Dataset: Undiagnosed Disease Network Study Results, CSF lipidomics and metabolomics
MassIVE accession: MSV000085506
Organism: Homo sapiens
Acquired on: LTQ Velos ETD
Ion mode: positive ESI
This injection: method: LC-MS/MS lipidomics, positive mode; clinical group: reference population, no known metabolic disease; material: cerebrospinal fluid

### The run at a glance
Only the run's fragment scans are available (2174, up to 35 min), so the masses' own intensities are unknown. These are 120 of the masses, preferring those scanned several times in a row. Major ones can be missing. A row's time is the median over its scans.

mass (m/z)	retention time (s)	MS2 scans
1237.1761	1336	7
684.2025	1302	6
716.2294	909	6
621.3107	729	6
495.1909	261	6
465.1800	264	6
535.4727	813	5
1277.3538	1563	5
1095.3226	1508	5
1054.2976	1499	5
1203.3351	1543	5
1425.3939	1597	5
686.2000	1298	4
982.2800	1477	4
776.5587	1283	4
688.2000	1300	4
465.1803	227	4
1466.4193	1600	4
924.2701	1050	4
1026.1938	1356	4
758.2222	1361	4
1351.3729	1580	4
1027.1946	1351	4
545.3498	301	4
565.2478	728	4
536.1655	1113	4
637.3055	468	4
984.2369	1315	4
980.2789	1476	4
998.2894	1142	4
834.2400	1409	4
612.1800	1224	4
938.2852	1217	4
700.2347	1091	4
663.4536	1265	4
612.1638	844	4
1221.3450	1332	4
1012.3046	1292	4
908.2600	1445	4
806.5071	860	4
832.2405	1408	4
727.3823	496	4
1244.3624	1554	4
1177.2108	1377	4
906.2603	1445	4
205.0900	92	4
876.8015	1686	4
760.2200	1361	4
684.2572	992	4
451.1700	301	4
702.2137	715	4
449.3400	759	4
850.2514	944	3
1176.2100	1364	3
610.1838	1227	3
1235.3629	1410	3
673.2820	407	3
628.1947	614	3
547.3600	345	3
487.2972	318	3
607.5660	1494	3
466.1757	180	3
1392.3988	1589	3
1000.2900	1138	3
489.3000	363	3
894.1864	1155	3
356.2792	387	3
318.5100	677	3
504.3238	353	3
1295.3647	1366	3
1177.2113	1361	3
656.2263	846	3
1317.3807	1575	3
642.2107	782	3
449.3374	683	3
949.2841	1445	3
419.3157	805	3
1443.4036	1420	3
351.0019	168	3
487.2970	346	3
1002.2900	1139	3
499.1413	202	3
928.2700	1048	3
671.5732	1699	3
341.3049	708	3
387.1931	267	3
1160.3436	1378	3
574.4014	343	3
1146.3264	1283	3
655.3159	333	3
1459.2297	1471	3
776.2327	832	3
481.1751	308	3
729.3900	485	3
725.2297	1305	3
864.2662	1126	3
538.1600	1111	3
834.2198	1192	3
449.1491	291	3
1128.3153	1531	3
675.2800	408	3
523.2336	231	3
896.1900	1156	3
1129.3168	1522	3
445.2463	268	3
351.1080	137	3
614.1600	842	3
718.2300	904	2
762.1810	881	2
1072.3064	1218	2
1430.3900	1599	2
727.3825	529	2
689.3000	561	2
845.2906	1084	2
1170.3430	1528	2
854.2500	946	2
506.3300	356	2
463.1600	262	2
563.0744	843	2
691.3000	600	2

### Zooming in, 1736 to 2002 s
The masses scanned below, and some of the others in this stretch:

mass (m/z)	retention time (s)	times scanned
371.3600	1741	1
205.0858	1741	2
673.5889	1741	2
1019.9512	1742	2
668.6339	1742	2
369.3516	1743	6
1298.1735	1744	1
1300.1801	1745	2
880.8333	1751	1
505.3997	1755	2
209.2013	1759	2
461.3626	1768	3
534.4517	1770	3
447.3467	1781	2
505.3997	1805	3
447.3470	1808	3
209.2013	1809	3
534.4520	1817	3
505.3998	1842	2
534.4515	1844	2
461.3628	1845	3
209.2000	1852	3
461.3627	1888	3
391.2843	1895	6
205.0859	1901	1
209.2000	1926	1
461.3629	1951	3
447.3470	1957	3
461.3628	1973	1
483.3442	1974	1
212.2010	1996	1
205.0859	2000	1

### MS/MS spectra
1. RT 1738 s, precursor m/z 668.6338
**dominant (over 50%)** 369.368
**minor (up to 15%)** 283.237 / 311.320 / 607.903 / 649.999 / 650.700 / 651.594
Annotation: Ion formula C45H82NO2+; adduct and structure open. A better scan would help confirm this. Some main peaks are unassigned, so the spectrum may be mixed.

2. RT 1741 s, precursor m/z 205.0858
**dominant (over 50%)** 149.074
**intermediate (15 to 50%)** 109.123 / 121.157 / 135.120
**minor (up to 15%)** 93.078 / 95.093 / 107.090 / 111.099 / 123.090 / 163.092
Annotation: Ion formula probably C12H13O3+. A better scan would help confirm this. Some main peaks are unassigned, so the spectrum may be mixed.

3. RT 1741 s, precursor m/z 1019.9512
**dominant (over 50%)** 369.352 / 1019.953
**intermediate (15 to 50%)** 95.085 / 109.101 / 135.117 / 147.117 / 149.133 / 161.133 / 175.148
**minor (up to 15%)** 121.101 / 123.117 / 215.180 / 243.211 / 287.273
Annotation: Small ions: 161.133 C12H17+, 149.133 C11H17+, 147.117 C11H15+, 135.117 C10H15+, 123.117 C9H15+, 121.101 C9H13+, 109.101 C8H13+, 95.085 C7H11+. No formula scored well. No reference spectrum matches.

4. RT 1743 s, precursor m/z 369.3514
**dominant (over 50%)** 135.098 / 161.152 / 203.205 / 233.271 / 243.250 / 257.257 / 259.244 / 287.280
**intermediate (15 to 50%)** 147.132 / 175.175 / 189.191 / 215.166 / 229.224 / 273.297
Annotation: Ion formula probably C27H45+. A better scan would help confirm this. Some main peaks are unassigned, so the spectrum may be mixed.

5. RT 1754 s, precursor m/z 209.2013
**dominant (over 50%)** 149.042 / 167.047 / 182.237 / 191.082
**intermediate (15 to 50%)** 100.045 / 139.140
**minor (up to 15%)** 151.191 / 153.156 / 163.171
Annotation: Reads as siloxane background ion. A better scan would help confirm this. (p = 0.93)

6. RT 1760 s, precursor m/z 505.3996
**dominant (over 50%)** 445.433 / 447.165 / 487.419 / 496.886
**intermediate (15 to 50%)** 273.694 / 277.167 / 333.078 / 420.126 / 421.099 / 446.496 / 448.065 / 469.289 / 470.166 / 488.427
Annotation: Ion formula probably C30H53N2O4+. A better scan would help confirm this. Some main peaks are unassigned, so the spectrum may be mixed.

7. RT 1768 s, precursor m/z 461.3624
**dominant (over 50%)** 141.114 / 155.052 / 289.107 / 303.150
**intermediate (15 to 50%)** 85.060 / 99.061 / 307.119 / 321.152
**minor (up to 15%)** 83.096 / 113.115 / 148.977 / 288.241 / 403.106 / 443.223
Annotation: Ion formula probably C29H49O4+. Another ion of the same compound would help confirm this. Some main peaks are unassigned, so the spectrum may be mixed.

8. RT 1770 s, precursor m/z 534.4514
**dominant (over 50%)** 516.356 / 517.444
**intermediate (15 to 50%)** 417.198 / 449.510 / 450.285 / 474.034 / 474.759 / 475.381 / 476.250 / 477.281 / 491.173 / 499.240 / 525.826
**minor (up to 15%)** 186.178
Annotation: Ion formula probably C33H60NO4+.

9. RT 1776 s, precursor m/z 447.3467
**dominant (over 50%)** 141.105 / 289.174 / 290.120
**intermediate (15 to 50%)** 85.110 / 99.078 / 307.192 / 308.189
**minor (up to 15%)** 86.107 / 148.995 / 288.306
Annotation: C28H47O4+; most likely C28H46O4 as [M+H]+. No structure assigned. Some main peaks are unassigned, so the spectrum may be mixed.

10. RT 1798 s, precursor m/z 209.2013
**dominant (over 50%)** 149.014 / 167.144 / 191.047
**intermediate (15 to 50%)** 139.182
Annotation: Ion formula C13H25N2+; adduct and structure open. A better scan would help confirm this. Some main peaks are unassigned, so the spectrum may be mixed.

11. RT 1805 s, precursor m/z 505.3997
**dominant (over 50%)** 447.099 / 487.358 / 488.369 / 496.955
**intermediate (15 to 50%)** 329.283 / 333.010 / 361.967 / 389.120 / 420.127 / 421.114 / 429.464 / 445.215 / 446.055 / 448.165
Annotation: Ion formula probably C30H53N2O4+. A better scan would help confirm this. Some main peaks are unassigned, so the spectrum may be mixed.

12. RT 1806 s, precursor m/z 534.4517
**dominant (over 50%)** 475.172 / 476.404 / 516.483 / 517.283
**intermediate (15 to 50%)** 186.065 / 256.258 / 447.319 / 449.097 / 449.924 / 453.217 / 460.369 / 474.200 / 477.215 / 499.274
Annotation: Ion formula probably C33H60NO4+. A better scan would help confirm this. Some main peaks are unassigned, so the spectrum may be mixed.

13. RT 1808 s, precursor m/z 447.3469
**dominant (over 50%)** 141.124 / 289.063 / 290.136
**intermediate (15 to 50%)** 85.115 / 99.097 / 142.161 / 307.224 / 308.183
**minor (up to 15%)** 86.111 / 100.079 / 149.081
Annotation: Ion formula probably C28H47O4+. Some main peaks are unassigned, so the spectrum may be mixed.

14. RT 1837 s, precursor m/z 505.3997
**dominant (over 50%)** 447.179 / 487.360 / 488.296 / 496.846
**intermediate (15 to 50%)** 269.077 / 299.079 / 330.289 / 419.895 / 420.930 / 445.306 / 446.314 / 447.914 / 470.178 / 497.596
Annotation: Ion formula probably C30H53N2O4+. A better scan would help confirm this. Some main peaks are unassigned, so the spectrum may be mixed.

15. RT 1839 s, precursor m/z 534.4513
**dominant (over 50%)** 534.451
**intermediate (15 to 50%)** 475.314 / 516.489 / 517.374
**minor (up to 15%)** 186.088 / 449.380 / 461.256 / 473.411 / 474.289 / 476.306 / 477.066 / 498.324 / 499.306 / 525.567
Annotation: Ion formula probably C33H60NO4+. A better scan would help confirm this.

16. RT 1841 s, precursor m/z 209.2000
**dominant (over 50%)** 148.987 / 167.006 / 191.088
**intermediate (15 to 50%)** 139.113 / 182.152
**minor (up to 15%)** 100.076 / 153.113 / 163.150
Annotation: Reads as siloxane background ion. A better scan would help confirm this. (p = 0.93)

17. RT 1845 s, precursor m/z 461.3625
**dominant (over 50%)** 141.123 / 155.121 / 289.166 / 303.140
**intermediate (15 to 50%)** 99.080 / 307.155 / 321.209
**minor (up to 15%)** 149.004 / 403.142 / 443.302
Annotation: Ion formula probably C29H49O4+. Another ion of the same compound would help confirm this. Some main peaks are unassigned, so the spectrum may be mixed.

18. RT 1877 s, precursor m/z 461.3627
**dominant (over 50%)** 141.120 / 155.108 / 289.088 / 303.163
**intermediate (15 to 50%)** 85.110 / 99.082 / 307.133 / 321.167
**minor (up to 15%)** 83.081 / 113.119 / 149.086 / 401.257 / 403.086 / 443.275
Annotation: Ion formula probably C29H49O4+. Another ion of the same compound would help confirm this. Some main peaks are unassigned, so the spectrum may be mixed.

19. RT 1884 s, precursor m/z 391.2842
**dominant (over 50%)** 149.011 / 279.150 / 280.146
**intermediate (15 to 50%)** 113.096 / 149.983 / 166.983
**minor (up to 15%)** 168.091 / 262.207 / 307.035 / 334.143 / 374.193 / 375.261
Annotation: Ion formula probably C24H39O4+. Some main peaks are unassigned, so the spectrum may be mixed.

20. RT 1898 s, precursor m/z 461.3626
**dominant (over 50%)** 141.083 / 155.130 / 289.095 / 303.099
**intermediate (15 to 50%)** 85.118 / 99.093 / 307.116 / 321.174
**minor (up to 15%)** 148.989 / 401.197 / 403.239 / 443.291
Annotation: Ion formula probably C29H49O4+. Another ion of the same compound would help confirm this. Some main peaks are unassigned, so the spectrum may be mixed.

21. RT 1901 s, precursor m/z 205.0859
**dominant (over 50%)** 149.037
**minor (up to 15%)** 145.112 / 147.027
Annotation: Ion formula probably C12H13O3+. A better scan would help confirm this. Some main peaks are unassigned, so the spectrum may be mixed.

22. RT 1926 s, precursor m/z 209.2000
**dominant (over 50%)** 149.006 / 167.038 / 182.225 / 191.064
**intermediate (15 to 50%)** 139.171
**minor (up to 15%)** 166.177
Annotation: Reads as siloxane background ion. A better scan would help confirm this. (p = 0.93)

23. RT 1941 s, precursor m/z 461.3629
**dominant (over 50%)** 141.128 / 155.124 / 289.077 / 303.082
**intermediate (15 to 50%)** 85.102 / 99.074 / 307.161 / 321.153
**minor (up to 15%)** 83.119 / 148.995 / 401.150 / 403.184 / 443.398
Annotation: Ion formula probably C29H49O4+. A better scan would help confirm this. Some main peaks are unassigned, so the spectrum may be mixed.

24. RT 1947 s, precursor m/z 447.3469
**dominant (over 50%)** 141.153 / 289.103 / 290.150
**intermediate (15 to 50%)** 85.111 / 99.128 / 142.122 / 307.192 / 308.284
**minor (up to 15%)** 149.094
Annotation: Ion formula probably C28H47O4+. Some main peaks are unassigned, so the spectrum may be mixed.

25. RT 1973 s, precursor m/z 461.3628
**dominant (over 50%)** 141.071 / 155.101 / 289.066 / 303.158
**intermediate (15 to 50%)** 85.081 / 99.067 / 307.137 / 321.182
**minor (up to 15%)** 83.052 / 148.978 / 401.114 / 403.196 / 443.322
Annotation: Ion formula probably C29H49O4+. A better scan would help confirm this. Some main peaks are unassigned, so the spectrum may be mixed.

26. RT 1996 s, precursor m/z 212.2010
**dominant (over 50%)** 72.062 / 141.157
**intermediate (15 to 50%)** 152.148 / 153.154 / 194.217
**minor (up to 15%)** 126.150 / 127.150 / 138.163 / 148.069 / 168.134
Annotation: Ion formula probably C13H26NO+. Some main peaks are unassigned, so the spectrum may be mixed.

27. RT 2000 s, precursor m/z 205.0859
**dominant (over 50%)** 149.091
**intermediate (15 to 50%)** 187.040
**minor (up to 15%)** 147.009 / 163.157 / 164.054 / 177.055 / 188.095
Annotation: Ion formula probably C12H13O3+. Some main peaks are unassigned, so the spectrum may be mixed.

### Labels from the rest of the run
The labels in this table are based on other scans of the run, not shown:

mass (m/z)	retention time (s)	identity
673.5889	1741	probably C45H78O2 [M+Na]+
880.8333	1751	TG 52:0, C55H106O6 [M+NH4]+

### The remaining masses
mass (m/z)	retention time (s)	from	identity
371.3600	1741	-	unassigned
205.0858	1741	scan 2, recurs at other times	tentatively C12H13O3+ (the spectrum may be mixed) (perhaps background, or a peak's tail)
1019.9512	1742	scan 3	unassigned
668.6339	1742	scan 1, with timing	probably [M+NH4]+ of the molecule that gives 673.5889 (C45H78O2)
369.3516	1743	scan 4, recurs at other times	tentatively C27H45+ (the spectrum may be mixed) (perhaps background, or a peak's tail)
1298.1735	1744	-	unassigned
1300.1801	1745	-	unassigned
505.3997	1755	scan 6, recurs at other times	tentatively C30H53N2O4+ (the spectrum may be mixed) (perhaps background, or a peak's tail)
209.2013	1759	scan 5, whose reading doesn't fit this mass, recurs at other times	unassigned (perhaps background, or a peak's tail)
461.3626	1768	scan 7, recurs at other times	tentatively C29H49O4+ (the spectrum may be mixed) (perhaps background, or a peak's tail)
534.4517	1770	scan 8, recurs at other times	tentatively C33H60NO4+ (perhaps background, or a peak's tail)
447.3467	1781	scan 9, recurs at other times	probably C28H46O4 [M+H]+ (the spectrum may be mixed) (perhaps background, or a peak's tail)
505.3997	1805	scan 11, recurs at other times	tentatively C30H53N2O4+ (the spectrum may be mixed) (perhaps background, or a peak's tail)
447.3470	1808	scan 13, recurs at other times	tentatively C28H47O4+ (the spectrum may be mixed) (perhaps background, or a peak's tail)
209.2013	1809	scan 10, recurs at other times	probably C13H25N2+ (the spectrum may be mixed) (perhaps background, or a peak's tail)
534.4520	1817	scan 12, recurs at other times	tentatively C33H60NO4+ (the spectrum may be mixed) (perhaps background, or a peak's tail)
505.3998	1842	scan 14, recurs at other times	tentatively C30H53N2O4+ (the spectrum may be mixed) (perhaps background, or a peak's tail)
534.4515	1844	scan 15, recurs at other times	tentatively C33H60NO4+ (perhaps background, or a peak's tail)
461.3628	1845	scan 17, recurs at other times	tentatively C29H49O4+ (the spectrum may be mixed) (perhaps background, or a peak's tail)
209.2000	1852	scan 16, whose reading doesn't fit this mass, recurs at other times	unassigned (perhaps background, or a peak's tail)
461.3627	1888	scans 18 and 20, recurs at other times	tentatively C29H49O4+ (the spectrum may be mixed) (perhaps background, or a peak's tail)
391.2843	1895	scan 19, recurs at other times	tentatively C24H39O4+ (the spectrum may be mixed) (perhaps background, or a peak's tail)
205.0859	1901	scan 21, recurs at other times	tentatively C12H13O3+ (the spectrum may be mixed) (perhaps background, or a peak's tail)
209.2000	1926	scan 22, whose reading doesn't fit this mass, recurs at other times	unassigned (perhaps background, or a peak's tail)
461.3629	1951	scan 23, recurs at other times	tentatively C29H49O4+ (the spectrum may be mixed) (perhaps background, or a peak's tail)
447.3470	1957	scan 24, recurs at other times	tentatively C28H47O4+ (the spectrum may be mixed) (perhaps background, or a peak's tail)
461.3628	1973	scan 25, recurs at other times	tentatively C29H49O4+ (the spectrum may be mixed) (perhaps background, or a peak's tail)
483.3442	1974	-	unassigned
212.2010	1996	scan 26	tentatively C13H26NO+ (the spectrum may be mixed)
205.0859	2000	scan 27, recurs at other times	tentatively C12H13O3+ (the spectrum may be mixed) (perhaps background, or a peak's tail)

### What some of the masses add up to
- At 1741 s, 2 masses probably come from one molecule, C45H78O2: 673.5889 [M+Na]+ and 668.6339 [M+NH4]+.